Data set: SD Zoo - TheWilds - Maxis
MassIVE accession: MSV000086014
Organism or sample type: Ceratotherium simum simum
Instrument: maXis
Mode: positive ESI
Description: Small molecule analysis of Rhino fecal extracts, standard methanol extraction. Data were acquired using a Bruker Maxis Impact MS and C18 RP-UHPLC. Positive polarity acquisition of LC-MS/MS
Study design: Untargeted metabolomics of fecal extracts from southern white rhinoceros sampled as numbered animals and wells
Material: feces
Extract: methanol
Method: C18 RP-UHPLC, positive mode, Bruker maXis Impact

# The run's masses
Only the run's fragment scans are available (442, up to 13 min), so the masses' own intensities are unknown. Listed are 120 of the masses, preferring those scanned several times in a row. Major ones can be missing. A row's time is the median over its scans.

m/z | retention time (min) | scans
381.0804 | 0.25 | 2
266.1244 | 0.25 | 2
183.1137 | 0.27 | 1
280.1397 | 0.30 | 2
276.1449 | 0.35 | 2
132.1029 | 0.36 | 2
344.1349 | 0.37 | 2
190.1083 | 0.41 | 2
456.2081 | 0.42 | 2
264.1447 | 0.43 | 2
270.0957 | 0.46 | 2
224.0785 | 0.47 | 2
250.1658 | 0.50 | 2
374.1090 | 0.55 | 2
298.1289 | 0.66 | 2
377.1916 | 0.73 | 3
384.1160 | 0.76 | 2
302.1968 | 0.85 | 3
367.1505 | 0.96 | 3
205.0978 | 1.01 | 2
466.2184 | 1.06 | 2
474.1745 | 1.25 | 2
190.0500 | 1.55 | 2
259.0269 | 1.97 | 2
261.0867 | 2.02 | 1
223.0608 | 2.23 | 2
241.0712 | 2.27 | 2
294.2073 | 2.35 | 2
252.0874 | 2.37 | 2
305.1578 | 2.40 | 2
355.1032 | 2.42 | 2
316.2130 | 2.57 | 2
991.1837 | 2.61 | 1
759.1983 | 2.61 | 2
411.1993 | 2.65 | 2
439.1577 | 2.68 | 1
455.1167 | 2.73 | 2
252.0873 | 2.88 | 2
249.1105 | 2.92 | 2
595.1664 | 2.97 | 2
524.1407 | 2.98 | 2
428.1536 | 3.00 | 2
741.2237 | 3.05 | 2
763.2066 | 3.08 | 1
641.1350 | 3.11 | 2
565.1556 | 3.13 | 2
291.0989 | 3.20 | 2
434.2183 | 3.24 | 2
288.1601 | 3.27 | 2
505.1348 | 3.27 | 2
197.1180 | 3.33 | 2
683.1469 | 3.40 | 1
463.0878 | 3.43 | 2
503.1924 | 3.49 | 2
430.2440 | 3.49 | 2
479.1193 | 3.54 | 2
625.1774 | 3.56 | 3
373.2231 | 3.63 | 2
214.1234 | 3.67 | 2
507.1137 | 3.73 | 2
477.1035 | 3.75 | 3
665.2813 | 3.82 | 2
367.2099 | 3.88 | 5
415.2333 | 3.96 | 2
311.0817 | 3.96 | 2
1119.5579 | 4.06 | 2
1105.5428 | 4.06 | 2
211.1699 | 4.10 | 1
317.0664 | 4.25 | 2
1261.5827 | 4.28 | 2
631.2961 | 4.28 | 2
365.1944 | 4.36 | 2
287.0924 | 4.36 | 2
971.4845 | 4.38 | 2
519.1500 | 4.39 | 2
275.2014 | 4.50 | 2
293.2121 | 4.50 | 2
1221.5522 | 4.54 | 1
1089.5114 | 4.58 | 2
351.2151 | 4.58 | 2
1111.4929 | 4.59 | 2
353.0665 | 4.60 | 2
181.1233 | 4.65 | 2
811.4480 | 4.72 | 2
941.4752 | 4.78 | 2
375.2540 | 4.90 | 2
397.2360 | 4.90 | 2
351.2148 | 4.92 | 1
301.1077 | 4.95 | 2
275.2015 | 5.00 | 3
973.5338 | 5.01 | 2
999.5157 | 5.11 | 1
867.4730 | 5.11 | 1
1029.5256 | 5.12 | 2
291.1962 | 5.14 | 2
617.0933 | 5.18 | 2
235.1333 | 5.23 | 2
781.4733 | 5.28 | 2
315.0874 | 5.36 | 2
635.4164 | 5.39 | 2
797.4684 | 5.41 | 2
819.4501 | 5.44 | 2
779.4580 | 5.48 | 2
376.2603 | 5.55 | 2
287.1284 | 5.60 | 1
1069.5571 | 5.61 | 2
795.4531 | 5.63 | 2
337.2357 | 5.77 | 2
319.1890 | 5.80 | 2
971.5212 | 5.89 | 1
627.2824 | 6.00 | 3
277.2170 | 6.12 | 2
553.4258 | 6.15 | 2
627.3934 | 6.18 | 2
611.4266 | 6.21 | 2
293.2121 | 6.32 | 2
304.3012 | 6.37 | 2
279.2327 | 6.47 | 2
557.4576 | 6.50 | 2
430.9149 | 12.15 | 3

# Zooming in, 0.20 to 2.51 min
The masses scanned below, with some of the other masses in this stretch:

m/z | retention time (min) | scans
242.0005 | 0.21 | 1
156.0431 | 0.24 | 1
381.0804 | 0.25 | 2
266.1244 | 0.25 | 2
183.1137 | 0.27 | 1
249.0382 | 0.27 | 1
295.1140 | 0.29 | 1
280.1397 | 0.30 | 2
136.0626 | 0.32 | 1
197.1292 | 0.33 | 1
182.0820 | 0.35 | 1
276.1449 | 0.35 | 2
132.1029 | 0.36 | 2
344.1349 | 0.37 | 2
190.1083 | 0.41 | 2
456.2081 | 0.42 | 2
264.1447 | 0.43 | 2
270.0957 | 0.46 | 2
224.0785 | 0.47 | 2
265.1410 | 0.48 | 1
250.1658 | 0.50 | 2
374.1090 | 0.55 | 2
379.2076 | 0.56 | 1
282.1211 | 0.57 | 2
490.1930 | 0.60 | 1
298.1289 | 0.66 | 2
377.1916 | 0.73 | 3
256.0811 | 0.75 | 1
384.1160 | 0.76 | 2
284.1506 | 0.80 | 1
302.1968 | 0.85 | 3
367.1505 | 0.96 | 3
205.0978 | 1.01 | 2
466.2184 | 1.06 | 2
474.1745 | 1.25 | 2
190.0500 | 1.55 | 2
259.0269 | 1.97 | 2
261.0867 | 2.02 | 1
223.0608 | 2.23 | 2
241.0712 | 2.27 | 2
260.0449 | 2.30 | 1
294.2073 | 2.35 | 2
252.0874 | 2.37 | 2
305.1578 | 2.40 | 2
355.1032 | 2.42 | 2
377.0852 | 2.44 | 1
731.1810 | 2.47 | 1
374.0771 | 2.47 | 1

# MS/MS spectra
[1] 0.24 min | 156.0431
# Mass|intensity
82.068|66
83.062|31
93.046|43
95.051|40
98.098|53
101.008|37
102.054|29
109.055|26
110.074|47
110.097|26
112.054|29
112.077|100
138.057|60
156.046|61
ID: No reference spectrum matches. No formula scored well. Neutral losses: CO2 to 112.054.

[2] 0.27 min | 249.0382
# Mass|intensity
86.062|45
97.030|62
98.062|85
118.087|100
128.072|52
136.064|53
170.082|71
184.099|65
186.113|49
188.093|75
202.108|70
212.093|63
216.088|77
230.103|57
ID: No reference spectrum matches. No formula scored well. Low-mass fragments fit 98.062 C5H8NO+, 97.030 C5H5O2+.

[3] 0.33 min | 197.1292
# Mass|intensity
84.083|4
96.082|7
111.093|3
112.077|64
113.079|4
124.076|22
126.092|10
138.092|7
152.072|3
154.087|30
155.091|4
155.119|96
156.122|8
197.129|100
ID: Peaks explained: 155.119 C8H15N2O+, 154.087 C8H12NO2+, 112.077 C6H10NO+. Composition C10H17N2O2+; not identified further.
Possible structures for C10H16N2O2 [M+H]+ (probability): N-Acetylloline, CC(=O)N(C)C1C2CN3CCC(O2)C13, p=0.21 | CC(=O)N1CC2CN3CCCC(O2)C31, p=0.08 | none of these, p=0.71

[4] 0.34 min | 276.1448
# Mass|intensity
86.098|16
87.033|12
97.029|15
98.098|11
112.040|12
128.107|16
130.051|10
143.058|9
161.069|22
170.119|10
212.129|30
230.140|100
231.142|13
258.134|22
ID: Fragment formulas: 258.134 C12H20NO5+, 230.140 C11H20NO4+, 212.129 C11H18NO3+, 86.098 C5H12N+. Composition C12H22NO6+; not identified further.

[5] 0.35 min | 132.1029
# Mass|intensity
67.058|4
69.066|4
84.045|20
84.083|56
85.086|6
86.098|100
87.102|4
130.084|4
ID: Likely Isoleucine, CCC(C)C(N)C(=O)O or a close isomer (C6H13NO2, [M+H]+). This scan alone may not settle the call.

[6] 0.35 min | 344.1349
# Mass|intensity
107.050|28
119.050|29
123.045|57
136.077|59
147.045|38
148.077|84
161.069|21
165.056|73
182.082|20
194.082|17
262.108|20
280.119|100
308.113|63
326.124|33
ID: Peaks explained: 280.119 C14H18NO5+, 148.077 C9H10NO+. Composition C15H22NO8+; not identified further.

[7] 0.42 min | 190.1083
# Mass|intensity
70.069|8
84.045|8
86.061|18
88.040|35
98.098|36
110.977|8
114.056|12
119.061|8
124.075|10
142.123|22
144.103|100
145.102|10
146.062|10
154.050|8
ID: Assigned ions: 144.103 C7H14NO2+, 124.075 C7H10NO+, 114.056 C5H8NO2+, 98.098 C6H12N+, 88.040 C3H6NO2+, 86.061 C4H8NO+. Composition C8H16NO4+; not identified further.

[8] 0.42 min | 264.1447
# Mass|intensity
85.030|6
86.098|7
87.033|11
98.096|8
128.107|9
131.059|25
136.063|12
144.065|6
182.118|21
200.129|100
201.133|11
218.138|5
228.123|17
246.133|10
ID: Fragment formulas: 246.133 C11H20NO5+, 228.123 C11H18NO4+, 200.129 C10H18NO3+, 182.118 C10H16NO2+, 128.107 C7H14NO+, 98.096 C6H12N+. Likely formula C11H21NO6 ([M+H]+, ion C11H22NO6+). Likely class: Carboxylic acids and derivatives.
Possible structures for C11H21NO6 [M+H]+ (probability): CC(C)CC(NCC(=O)C(O)C(O)CO)C(=O)O, p=0.19 | CC(C)CC(NCC1(O)OCC(O)C1O)C(=O)O (in silico), p=0.16 | none of these, p=0.65

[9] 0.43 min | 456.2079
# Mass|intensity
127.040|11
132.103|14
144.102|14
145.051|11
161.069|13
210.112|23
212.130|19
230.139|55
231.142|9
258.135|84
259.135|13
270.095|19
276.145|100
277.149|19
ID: Fragment formulas: 276.145 C12H22NO6+, 258.135 C12H20NO5+, 230.139 C11H20NO4+. Likely formula C18H33NO12 ([M+H]+, ion C18H34NO12+).
Possible structures for C18H33NO12 [M+H]+ (probability): CC(C)CC(NCC1(O)OCC(O)C(OC2OC(CO)C(O)C(O)C2O)C1O)C(=O)O, p=0.23 | CC(C)CC(NCC1(O)OC(CO)C(OC2OC(CO)C(O)C(O)C2O)C1O)C(=O)O, p=0.13 | none of these, p=0.64

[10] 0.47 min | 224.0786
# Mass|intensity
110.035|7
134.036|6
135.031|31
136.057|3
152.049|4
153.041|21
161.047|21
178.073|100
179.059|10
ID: Assigned product ions: 178.073 C7H8N5O+, 135.031 C5H3N4O+. Likely formula C8H9N5O3 ([M+H]+, ion C8H10N5O3+).
Possible structures for C8H9N5O3 [M+H]+ (probability): 2-[(6-oxo-1,7-dihydropurin-2-yl)amino]propanoic acid, CC(Nc1nc2nc[nH]c2c(=O)[nH]1)C(=O)O, p=0.47 | N2-Carboxyethyl-guanine, O=C(O)CCNc1nc2nc[nH]c2c(=O)[nH]1, p=0.08 | none of these, p=0.45

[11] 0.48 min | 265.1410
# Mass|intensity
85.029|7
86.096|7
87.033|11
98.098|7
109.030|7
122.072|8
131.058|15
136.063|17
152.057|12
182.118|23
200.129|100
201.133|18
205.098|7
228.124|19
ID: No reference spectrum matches. No formula scored well. Low-mass fragments fit 86.096 C5H12N+, 85.029 C4H5O2+.

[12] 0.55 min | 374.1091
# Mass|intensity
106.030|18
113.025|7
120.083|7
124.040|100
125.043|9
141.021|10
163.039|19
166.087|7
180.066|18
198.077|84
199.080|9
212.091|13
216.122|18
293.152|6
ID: Assigned product ions: 198.077 C9H12NO4+, 180.066 C9H10NO3+, 163.039 C9H7O3+, 124.040 C6H6NO2+, 113.025 C5H5O3+, 106.030 C6H4NO+. Likely formula C15H19NO10 ([M+H]+, ion C15H20NO10+).
Possible structures for C15H19NO10 [M+H]+ (probability): O=C(OCC(O)COC1OC(C(=O)O)C(O)C(O)C1O)c1cccnc1 (in silico), p=0.16 | O=C(OCC(CO)OC1OC(C(=O)O)C(O)C(O)C1O)c1cccnc1 (in silico), p=0.07 | none of these, p=0.77

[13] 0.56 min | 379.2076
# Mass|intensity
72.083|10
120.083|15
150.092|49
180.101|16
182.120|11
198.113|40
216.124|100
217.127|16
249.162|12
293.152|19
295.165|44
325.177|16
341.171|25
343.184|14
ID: Assigned ions: 216.124 C10H18NO4+, 150.092 C9H12NO+. Likely formula C16H30N2O8 ([M+H]+, ion C16H31N2O8+). Likely class: Carboxylic acids and derivatives.
Possible structures for C16H30N2O8 [M+H]+ (probability): CC(C)C(NC(=O)C(NCC(=O)C(O)C(O)C(O)CO)C(C)C)C(=O)O (in silico), p=0.10 | CC(C)C(NC(=O)C(NCC1(O)OCC(O)C(O)C1O)C(C)C)C(=O)O (in silico), p=0.04 | none of these, p=0.86

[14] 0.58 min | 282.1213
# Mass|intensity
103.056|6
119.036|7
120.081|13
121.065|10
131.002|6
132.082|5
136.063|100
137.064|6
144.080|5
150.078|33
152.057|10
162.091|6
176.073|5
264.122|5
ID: Fragment formulas: 136.063 C5H6N5+, 120.081 C8H10N+. Likely formula C11H15N5O4 ([M+H]+, ion C11H16N5O4+).

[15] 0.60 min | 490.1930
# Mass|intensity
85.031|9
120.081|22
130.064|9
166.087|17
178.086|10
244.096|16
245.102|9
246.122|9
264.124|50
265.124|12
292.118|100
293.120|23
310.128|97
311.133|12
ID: Likely formula C21H31NO12 ([M+H]+, ion C21H32NO12+).
Possible structures for C21H31NO12 [M+H]+ (probability): O=C(O)C(Cc1ccccc1)NCC1(O)OCC(O)C(OC2OC(CO)C(O)C(O)C2O)C1O, p=0.24 | O=C(O)C(Cc1ccccc1)NCC1(O)OC(CO)C(OC2OC(CO)C(O)C(O)C2O)C1O (in silico), p=0.06 | none of these, p=0.70

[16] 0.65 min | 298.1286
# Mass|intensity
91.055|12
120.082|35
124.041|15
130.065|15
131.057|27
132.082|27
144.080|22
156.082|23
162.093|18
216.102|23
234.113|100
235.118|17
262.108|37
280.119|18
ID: Assigned product ions: 262.108 C14H16NO4+, 234.113 C13H16NO3+, 120.082 C8H10N+. Likely formula C14H19NO6 ([M+H]+, ion C14H20NO6+). Likely class: Carboxylic acids and derivatives.
Possible structures for C14H19NO6 [M+H]+ (probability): O=C(O)C(Cc1ccccc1)NCC1(O)OCC(O)C1O, p=0.28 | O=CC(NC(Cc1ccccc1)C(=O)O)C(O)C(O)CO (in silico), p=0.05 | O=C(O)C(Cc1ccccc1)N=CC(O)C(O)C(O)CO (in silico), p=0.03 | none of these, p=0.64

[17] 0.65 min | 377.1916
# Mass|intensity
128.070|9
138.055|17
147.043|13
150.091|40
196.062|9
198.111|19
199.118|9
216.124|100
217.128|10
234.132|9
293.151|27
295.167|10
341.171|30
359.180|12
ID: Ion formula probably C16H29N2O8+. This spectrum alone may not be enough to confirm it.

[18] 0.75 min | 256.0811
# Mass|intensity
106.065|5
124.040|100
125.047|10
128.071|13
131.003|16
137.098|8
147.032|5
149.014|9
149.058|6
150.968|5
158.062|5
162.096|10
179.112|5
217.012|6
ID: Assigned product ions: 128.071 C6H10NO2+, 124.040 C6H6NO2+, 106.065 C7H8N+. [M+H]+ of C11H13NO6; best candidate, uncertain: ribosylnicotinic acid, O=C([O-])c1ccc[n+](C2OC(CO)C(O)C2O)c1.

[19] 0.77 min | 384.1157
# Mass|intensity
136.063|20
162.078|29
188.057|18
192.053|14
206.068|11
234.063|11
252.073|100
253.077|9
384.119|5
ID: Marker ions: 136.063 protonated adenine. Putatively S-N6-succinyladenosine (C14H17N5O8, [M+H]+): O=C(O)CC(Nc1ncnc2c1ncn2C1OC(CO)C(O)C1O)C(=O)O

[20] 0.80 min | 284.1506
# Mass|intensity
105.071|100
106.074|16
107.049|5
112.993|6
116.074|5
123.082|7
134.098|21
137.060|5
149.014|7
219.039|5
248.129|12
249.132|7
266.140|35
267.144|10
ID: Likely formula C14H21NO5 ([M+H]+, ion C14H22NO5+). This scan alone may not settle the call.

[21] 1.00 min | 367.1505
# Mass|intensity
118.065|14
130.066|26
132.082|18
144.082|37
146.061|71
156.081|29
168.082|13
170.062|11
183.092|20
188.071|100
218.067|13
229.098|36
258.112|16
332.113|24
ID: Assigned product ions: 188.071 C11H10NO2+, 146.061 C9H8NO+. Level 2: 1-beta-D-Glucopyranosyl-L-tryptophan | C17H22N2O7 | [M+H]+ | NC(Cc1cn(C2OC(CO)C(O)C(O)C2O)c2ccccc12)C(=O)O

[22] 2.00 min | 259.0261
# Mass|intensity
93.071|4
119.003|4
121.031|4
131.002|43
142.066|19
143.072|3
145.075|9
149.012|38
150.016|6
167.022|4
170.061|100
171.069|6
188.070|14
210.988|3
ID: Reads as metal adduct ion. This scan alone may not settle the call.

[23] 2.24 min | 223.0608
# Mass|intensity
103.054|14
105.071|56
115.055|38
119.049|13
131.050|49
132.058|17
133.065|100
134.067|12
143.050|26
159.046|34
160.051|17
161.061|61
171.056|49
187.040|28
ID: Composition C11H11O5+; not identified further.

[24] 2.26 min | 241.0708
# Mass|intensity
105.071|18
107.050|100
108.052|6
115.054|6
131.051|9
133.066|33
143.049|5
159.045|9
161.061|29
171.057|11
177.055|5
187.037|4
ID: Peaks explained: 161.061 C10H9O2+, 133.066 C9H9O+, 107.050 C7H7O+, 105.071 C8H9+. [M+H]+ of C11H12O6; best candidate, uncertain: Eucomic acid, O=C(O)CC(O)(Cc1ccc(O)cc1)C(=O)O.
Possible structures for C11H12O6 [M+H]+ (probability): Eucomic acid, O=C(O)CC(O)(Cc1ccc(O)cc1)C(=O)O, p=0.61 | 2-hydroxy-2-[2-(4-hydroxyphenyl)ethyl]propanedioic acid, O=C(O)C(O)(CCc1ccc(O)cc1)C(=O)O, p=0.04 | O=C(O)C(Cc1ccc(O)c(CO)c1)C(=O)O, p=0.03 | none of these, p=0.32

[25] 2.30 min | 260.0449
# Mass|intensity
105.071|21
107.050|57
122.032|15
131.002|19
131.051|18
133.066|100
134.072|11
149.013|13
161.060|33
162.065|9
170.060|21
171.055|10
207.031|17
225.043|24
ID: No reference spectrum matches. No formula scored well. Neutral losses: C5H7NO3 to 131.002.

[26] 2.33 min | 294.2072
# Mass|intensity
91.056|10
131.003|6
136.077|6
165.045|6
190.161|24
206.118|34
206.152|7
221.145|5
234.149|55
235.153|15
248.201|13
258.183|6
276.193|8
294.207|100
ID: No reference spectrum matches. Formula candidates: C17H28NO3+ 0.93. Top candidate: [M+H]+ of C17H27NO3. If C17H28NO3+: fragment formulas: 234.149 C14H20NO2+, 206.118 C12H16NO2+, 190.161 C13H20N+, 136.077 C8H10NO+.

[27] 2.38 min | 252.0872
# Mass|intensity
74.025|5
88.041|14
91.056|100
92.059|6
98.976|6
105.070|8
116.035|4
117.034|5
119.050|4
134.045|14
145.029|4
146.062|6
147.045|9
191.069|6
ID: Fragments: 134.045 C4H8NO4+, 116.035 C4H6NO3+, 91.056 C7H7+, 74.025 C2H4NO2+. Formula C12H13NO5, ion [M+H]+. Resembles Phenylacetylaspartic acid (O=C(O)CC(NC(=O)Cc1ccccc1)C(=O)O) but not peak for peak; possibly an isomer.

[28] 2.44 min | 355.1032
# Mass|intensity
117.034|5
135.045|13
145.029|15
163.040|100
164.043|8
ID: Assigned ions: 163.040 C9H7O3+, 145.029 C9H5O2+, 135.045 C8H7O2+. Chlorogenic Acid, C16H18O9, [M+H]+, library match (level 2). SMILES OC1CC(O)(C(=O)O)CC(OC(=O)C=Cc2ccc(O)c(O)c2)C1O The isomer Cryptochlorogenic acid (O=C(C=Cc1ccc(O)c(O)c1)OC1C(O)CC(O)(C(=O)O)CC1O) fits about as well.

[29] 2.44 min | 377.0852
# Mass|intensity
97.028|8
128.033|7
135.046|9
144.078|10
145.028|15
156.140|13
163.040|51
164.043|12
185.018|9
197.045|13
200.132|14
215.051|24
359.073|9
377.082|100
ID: Appears at about the same time as scan 28, and together they fit one molecule, C16H18O9, as [M+H]+ there and [M+Na]+ here. Going by this scan only: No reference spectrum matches. Formula candidates: C14H21N2O6S2+ 0.12. Low-mass fragments fit 156.140 C9H18NO+.

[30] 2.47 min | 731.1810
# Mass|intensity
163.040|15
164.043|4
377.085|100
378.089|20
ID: Comes out with scan 28, and together they fit one molecule, C16H18O9, as [M+H]+ there and [2M+Na]+ here. So this ion is probably C32H36NaO18+.

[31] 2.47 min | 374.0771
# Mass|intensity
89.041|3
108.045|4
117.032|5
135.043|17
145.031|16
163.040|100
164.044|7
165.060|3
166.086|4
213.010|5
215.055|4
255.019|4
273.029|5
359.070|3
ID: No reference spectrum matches. No formula scored well.

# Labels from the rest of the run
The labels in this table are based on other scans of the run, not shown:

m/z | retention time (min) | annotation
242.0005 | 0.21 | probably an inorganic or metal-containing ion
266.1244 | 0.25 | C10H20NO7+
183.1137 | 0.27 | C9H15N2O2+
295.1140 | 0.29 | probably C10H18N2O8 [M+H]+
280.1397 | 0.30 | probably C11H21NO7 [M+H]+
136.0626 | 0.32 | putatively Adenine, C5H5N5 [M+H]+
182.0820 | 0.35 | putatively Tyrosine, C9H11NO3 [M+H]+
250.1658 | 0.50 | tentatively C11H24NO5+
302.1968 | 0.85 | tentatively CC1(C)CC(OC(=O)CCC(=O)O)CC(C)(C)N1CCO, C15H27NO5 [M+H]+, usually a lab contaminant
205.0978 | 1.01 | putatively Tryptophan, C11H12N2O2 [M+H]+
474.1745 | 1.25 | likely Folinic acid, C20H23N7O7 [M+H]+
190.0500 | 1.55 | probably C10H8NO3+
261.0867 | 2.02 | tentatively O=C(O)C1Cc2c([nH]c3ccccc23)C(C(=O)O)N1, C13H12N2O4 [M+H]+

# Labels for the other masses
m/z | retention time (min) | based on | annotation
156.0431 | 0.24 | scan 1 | unknown
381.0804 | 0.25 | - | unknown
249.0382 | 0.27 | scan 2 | unknown
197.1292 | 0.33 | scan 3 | C10H17N2O2+
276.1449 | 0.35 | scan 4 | C12H22NO6+
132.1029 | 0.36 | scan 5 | likely Isoleucine or an isomer, C6H13NO2 [M+H]+
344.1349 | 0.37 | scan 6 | C15H22NO8+
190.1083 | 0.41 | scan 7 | C8H16NO4+
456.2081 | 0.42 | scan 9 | probably C18H33NO12 [M+H]+
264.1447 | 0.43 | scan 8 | probably C11H21NO6 [M+H]+
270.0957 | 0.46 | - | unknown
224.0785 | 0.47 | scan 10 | probably C8H9N5O3 [M+H]+
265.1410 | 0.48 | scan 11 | unknown
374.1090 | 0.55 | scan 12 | probably C15H19NO10 [M+H]+
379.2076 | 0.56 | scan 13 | probably C16H30N2O8 [M+H]+
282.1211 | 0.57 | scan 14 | probably C11H15N5O4 [M+H]+
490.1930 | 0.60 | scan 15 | probably C21H31NO12 [M+H]+
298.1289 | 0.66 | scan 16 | probably C14H19NO6 [M+H]+
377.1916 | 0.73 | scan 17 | tentatively C16H29N2O8+
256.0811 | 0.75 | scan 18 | tentatively ribosylnicotinic acid, C11H13NO6 [M+H]+
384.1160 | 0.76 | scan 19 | putatively S-N6-succinyladenosine, C14H17N5O8 [M+H]+
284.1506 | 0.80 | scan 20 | probably C14H21NO5 [M+H]+
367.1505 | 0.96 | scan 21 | putatively 1-beta-D-Glucopyranosyl-L-tryptophan, C17H22N2O7 [M+H]+
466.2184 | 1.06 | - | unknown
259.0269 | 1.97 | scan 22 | probably a metal adduct ion
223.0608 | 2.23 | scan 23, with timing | probably [M+H-H2O]+ of the molecule that gives 241.0712 (tentatively Eucomic acid)
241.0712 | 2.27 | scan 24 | tentatively Eucomic acid, C11H12O6 [M+H]+
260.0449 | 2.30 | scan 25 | unknown
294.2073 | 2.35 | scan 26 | unknown
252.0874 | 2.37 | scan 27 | tentatively Phenylacetylaspartic acid or an isomer, C12H13NO5 [M+H]+
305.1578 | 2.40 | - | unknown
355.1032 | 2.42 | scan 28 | putatively Chlorogenic Acid or an isomer, C16H18O9 [M+H]+
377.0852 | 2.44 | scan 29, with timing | probably [M+Na]+ of the molecule that gives 355.1032 (putatively Chlorogenic Acid or an isomer)
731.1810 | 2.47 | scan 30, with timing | probably [2M+Na]+ of the molecule that gives 355.1032 (putatively Chlorogenic Acid or an isomer)
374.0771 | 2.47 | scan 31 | unknown

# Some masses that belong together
- At 2.27 min, 2 masses probably come from one molecule, tentatively Eucomic acid (C11H12O6): 241.0712 [M+H]+ and 223.0608 [M+H-H2O]+.
- At 2.42 min, 3 masses probably come from one molecule, putatively Chlorogenic Acid or an isomer (C16H18O9): 355.1032 [M+H]+, 377.0852 [M+Na]+ and 731.1810 [2M+Na]+.